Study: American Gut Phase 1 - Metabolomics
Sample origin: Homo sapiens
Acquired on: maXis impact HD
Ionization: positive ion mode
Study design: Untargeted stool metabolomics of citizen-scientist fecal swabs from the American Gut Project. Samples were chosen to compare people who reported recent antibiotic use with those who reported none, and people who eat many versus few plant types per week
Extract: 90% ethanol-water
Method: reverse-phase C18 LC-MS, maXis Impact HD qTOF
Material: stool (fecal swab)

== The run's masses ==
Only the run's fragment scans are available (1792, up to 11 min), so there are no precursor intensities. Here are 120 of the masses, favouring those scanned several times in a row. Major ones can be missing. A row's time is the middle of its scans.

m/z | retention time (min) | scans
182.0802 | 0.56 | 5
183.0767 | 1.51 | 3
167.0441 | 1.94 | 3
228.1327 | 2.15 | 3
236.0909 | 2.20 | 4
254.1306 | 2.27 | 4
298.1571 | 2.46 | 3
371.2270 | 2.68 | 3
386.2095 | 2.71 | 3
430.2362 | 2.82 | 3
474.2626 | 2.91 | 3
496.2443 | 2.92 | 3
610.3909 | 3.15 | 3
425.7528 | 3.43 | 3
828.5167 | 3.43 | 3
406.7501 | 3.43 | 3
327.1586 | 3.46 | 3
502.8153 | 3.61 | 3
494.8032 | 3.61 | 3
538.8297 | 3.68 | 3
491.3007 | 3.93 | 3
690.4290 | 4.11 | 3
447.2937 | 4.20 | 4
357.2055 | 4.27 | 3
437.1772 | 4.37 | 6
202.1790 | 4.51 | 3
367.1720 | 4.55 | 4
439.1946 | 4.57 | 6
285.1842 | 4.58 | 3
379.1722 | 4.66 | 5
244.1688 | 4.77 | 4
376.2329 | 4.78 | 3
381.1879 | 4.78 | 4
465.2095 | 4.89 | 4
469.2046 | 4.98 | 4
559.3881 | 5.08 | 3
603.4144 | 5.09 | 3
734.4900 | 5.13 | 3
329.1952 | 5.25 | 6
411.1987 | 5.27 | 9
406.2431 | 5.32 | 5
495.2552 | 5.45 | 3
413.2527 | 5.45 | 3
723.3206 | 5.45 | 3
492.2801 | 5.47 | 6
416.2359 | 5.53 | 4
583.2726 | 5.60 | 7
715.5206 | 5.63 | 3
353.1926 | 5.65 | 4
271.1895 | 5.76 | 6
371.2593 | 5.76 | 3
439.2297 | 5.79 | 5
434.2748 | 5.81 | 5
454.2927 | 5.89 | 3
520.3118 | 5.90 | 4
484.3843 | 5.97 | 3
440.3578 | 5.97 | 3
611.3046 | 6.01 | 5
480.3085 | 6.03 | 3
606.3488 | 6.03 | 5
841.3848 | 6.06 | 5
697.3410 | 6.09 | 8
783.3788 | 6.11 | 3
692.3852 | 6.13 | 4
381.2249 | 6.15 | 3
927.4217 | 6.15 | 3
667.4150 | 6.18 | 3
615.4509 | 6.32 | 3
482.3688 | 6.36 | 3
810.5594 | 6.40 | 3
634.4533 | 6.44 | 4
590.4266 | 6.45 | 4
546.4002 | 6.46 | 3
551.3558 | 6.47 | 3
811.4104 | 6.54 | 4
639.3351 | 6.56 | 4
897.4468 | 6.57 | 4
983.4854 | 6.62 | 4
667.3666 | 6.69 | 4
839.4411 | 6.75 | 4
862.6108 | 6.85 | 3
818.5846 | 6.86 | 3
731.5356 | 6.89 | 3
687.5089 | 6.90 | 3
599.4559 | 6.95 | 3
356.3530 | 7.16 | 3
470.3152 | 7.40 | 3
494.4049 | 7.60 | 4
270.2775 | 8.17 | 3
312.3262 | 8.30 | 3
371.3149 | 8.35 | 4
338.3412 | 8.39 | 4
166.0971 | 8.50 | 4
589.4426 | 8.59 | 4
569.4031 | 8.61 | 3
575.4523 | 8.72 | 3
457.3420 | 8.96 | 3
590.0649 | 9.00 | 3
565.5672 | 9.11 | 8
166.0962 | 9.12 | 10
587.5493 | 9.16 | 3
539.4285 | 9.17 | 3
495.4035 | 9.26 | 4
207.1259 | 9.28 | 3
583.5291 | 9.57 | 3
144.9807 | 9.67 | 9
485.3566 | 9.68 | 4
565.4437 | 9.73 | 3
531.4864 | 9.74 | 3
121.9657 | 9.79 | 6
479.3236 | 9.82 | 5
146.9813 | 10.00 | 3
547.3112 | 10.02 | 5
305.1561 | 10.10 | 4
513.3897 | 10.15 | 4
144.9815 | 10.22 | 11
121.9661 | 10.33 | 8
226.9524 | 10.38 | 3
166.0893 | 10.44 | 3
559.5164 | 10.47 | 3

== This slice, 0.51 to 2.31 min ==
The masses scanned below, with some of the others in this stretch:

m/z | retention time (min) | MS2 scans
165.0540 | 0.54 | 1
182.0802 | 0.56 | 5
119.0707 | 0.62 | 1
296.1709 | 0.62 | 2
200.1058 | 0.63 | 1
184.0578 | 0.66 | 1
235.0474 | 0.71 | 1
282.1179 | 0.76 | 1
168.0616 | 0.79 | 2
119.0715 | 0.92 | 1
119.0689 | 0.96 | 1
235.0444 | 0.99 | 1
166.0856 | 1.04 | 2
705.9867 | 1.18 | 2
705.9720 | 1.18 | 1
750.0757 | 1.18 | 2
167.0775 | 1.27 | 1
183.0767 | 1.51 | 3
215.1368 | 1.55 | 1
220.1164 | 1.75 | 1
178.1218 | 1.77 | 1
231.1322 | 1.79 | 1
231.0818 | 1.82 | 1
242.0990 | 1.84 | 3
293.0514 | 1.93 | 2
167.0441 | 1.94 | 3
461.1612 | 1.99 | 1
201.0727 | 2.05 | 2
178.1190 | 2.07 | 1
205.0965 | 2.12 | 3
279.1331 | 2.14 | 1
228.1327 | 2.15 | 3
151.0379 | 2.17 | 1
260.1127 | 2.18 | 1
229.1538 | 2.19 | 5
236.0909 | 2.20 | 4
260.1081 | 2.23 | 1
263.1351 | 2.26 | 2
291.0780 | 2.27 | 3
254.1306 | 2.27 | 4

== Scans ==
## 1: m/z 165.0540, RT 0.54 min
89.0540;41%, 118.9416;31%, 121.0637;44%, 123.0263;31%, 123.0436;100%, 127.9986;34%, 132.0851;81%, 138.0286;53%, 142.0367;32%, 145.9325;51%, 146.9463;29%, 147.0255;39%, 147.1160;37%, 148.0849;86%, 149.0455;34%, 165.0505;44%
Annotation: Ion formula probably C9H9O3+. This scan alone may not settle the call. Some main peaks are unassigned, so the spectrum may be mixed.

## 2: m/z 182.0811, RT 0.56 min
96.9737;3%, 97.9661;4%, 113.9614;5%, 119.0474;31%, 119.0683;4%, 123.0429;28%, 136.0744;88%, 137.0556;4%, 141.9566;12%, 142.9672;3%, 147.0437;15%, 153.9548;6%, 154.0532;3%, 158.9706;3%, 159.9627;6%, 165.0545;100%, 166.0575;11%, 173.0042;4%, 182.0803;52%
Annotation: Best structure, with high confidence: Tyrosine, NC(Cc1ccc(O)cc1)C(=O)O (C9H11NO3, [M+H]+). Confidence 0.91. Likely class: Carboxylic acids and derivatives. This scan alone may not settle the call.
Annotated peaks:
- 182.0803 C9H12NO3+ (precursor)
- 165.0545 C9H9O3+ (NH3 lost)
- 147.0437 C9H7O2+ (H2O + NH3 lost)
- 136.0744 C8H10NO+ tyrosine immonium
- 123.0429 C7H7O2+ (C2H5NO lost)
Structure candidates for C9H11NO3 [M+H]+, most likely first:
- Tyrosine, NC(Cc1ccc(O)cc1)C(=O)O, p=91%
- something else, p=9%

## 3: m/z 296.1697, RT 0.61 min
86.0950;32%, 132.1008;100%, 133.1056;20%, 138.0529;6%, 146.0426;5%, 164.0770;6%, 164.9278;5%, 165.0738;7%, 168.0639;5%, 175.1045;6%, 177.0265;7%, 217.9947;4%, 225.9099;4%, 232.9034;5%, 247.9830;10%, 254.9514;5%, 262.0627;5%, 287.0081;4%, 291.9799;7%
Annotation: Ion formula probably C12H26NO7+. This scan alone may not settle the call. Confidence 0.82.
Annotated peaks:
- 132.1008 C6H14NO2+
- 86.0950 C5H12N+

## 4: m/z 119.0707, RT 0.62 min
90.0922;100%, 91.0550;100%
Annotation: Ion formula probably C5H11O3+. This scan alone may not settle the call.

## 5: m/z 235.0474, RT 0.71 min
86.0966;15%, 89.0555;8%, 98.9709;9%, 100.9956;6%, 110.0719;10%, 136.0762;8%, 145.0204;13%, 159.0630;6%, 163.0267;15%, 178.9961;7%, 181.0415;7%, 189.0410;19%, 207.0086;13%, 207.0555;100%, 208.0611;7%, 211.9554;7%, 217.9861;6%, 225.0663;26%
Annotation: Likely metal adduct ion. Confidence 0.86.

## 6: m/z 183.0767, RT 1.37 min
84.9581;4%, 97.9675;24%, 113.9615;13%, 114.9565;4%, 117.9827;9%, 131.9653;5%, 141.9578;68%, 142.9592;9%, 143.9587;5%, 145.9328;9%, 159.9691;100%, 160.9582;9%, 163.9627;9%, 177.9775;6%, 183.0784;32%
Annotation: Likely inorganic or metal-containing ion. Confidence 0.80.

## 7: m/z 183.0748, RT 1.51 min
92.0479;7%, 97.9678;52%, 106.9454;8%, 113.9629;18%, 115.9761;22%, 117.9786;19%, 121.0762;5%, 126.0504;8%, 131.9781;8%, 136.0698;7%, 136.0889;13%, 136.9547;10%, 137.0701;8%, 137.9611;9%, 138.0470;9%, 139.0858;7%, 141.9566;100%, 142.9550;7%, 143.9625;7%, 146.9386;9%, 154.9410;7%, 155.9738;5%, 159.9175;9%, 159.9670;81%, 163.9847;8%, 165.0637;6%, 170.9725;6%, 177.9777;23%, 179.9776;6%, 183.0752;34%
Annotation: Likely inorganic or metal-containing ion. Confidence 0.80.

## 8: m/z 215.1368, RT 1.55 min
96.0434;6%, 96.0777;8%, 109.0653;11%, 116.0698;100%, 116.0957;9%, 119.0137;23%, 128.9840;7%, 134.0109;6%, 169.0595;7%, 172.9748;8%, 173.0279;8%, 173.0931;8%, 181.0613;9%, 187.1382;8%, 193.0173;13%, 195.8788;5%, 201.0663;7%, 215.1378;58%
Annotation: Fragments with one fitting formula: 116.0698 C5H10NO2+.

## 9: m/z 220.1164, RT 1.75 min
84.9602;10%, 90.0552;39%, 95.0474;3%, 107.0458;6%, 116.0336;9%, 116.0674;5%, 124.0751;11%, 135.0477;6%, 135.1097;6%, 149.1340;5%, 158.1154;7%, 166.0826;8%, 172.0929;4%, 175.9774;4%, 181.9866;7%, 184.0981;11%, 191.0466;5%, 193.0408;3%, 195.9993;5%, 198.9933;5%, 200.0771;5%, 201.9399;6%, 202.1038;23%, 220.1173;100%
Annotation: Ion formula probably C9H18NO5+. This scan alone may not settle the call.

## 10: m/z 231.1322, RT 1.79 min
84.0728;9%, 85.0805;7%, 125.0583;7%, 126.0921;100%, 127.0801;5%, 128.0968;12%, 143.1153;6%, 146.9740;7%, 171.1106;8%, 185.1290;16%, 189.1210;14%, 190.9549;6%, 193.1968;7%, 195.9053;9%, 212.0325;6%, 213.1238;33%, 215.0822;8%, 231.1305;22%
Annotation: Ion formula probably C10H19N2O4+. The call may need more than this one scan.

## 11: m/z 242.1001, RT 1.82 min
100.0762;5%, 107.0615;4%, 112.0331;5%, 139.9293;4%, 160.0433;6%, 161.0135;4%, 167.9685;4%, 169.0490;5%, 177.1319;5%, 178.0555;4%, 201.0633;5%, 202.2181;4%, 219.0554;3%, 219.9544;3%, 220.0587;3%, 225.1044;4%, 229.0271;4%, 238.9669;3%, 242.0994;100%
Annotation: Ion formula C9H17NNaO5+; adduct and structure open. This ion alone may not settle the call.

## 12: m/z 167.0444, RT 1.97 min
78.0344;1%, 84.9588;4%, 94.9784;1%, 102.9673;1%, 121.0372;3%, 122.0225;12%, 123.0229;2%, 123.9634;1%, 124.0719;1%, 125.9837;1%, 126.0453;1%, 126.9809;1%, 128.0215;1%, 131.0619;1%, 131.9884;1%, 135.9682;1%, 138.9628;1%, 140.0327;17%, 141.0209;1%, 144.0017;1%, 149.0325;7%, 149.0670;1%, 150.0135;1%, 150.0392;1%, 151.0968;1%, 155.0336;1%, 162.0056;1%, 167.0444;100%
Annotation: Likely formula C7H6N2O3 ([M+H]+, ion C7H7N2O3+). This scan alone may not settle the call. Confidence 0.79.
Annotated peaks:
- 167.0444 C7H7N2O3+ (precursor)
- 140.0327 C6H6NO3+ (HCN lost)
- 122.0225 C6H4NO2+ (CH3NO lost)
- 78.0344 C5H4N+ (C2H3NO3 lost)

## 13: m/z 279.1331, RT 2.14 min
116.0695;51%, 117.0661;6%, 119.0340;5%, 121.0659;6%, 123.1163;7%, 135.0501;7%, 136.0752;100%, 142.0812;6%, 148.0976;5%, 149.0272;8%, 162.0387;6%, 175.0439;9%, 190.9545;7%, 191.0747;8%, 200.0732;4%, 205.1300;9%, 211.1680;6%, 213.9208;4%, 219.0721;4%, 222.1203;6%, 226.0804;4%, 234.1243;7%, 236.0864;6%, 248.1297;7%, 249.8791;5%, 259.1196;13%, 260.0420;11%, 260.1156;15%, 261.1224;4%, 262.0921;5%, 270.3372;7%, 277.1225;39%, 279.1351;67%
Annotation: Fragments with one fitting formula: 136.0752 C8H10NO+, 123.1163 C9H15+, 116.0695 C5H10NO2+. Commonly read as 136.0752 (tyrosine immonium), though other structures fit.

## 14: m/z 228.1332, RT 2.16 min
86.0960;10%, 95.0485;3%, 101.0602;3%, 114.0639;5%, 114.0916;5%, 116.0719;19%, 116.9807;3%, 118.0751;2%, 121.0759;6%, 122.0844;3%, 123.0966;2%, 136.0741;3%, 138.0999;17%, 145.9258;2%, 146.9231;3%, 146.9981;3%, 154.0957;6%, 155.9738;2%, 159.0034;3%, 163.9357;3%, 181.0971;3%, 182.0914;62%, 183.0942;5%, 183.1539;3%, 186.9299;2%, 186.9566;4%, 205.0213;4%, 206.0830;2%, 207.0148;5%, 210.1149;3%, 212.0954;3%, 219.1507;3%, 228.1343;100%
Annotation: Ion formula probably C10H18N3O3+. The call may need more than this one scan. Confidence 0.73.
Annotated peaks:
- 228.1343 C10H18N3O3+ (precursor)
- 182.0914 C8H12N3O2+ (C2H6O lost)
- 181.0971 C9H13N2O2+ (CH5NO lost)
- 154.0957 C7H12N3O+ (C3H6O2 lost)
- 136.0741 C8H10NO+ (C2H8N2O2 lost)
- 121.0759 C7H9N2+
- 114.0916 C6H12NO+
- 101.0602 C5H9O2+
- 95.0485 C6H7O+
- 86.0960 C5H12N+

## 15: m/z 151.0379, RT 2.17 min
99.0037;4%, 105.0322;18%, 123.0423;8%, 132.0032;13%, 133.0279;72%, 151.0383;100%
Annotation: Likely formula C8H6O3 ([M+H]+, ion C8H7O3+). Confidence 0.81.
Annotated peaks:
- 151.0383 C8H7O3+ (precursor)
- 133.0279 C8H5O2+ (H2O lost)
- 105.0322 C7H5O+ (CH2O2 lost)

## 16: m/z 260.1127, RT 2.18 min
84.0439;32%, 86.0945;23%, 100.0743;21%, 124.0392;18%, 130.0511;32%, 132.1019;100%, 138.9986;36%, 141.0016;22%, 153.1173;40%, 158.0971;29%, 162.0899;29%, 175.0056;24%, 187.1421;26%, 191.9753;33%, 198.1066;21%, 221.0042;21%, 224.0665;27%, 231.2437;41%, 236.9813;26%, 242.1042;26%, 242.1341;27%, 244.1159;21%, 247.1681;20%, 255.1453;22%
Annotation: Fragments with one fitting formula: 132.1019 C6H14NO2+, 124.0392 C6H6NO2+, 84.0439 C4H6NO+. Commonly read as 84.0439 (glutamate or glutamine fragment), though other structures fit.

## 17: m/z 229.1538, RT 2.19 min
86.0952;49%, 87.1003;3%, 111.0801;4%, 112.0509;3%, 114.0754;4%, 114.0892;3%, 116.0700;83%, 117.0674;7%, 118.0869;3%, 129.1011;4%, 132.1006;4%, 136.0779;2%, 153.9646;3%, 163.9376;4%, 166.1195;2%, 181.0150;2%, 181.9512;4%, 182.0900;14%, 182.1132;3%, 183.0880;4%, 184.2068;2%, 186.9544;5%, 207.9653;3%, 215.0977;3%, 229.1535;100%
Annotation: Likely formula C11H20N2O3 ([M+H]+, ion C11H21N2O3+). Confidence 0.92. Likely class: Carboxylic acids and derivatives. This scan alone may not settle the call.
Annotated peaks:
- 229.1535 C11H21N2O3+ (precursor)
- 132.1006 C6H14NO2+ (C5H7NO lost)
- 129.1011 C6H13N2O+
- 116.0700 C5H10NO2+
- 111.0801 C7H11O+
- 86.0952 C5H12N+

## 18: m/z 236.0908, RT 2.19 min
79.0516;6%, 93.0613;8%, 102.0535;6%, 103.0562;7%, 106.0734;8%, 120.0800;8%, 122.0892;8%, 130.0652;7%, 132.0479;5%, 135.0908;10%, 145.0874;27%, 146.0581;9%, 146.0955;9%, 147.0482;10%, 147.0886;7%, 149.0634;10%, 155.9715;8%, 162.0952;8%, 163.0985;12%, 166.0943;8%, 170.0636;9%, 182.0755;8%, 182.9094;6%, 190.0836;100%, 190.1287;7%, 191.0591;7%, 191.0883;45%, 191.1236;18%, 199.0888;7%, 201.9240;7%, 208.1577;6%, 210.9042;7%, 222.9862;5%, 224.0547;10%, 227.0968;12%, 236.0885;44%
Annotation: Losses from the precursor: CH2O2 to 190.0836. Fragments with one fitting formula: 146.0955 C10H12N+, 130.0652 C9H8N+, 120.0800 C8H10N+, 102.0535 C4H8NO2+.

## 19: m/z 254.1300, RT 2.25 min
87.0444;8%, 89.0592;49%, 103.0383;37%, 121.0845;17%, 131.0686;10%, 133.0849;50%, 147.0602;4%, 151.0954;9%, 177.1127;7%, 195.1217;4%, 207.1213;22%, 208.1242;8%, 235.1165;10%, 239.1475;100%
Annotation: Unknown.

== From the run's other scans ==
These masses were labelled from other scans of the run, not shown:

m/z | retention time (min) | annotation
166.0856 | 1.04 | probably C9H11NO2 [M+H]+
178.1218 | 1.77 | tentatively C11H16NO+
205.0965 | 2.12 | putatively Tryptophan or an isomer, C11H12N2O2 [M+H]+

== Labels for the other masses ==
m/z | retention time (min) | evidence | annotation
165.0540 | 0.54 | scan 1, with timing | probably [M+H-NH3]+ of the molecule that gives 182.0802 (likely Tyrosine)
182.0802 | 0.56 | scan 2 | likely Tyrosine, C9H11NO3 [M+H]+
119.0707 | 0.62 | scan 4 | tentatively C5H11O3+
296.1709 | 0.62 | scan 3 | tentatively C12H26NO7+
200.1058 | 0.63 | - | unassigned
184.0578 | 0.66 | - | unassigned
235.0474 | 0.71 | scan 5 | probably a metal adduct ion
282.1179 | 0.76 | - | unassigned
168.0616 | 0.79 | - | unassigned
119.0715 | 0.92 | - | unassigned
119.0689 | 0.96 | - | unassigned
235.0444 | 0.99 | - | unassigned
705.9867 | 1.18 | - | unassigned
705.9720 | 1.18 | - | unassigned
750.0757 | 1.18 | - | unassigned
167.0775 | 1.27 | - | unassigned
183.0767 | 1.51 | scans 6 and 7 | probably an inorganic or metal-containing ion
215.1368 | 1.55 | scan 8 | unassigned
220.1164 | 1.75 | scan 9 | tentatively C9H18NO5+
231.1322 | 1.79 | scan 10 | tentatively C10H19N2O4+
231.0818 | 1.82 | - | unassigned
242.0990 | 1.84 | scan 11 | probably C9H17NNaO5+
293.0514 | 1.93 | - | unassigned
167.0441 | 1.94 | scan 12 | probably C7H6N2O3 [M+H]+
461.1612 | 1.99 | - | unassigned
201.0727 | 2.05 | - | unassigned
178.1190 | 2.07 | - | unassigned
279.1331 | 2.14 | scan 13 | unassigned
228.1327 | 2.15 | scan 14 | tentatively C10H18N3O3+
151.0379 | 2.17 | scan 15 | probably C8H6O3 [M+H]+
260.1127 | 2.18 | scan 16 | unassigned
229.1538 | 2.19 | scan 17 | probably C11H20N2O3 [M+H]+
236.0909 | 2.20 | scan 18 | unassigned
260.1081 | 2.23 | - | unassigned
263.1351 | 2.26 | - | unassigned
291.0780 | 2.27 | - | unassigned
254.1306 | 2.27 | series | probably an ethoxylated polymer, one of a series 44.026 Da apart in neutral mass

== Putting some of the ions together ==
- At 0.56 min, 2 masses probably come from one molecule, likely Tyrosine (C9H11NO3): 182.0802 [M+H]+ and 165.0540 [M+H-NH3]+.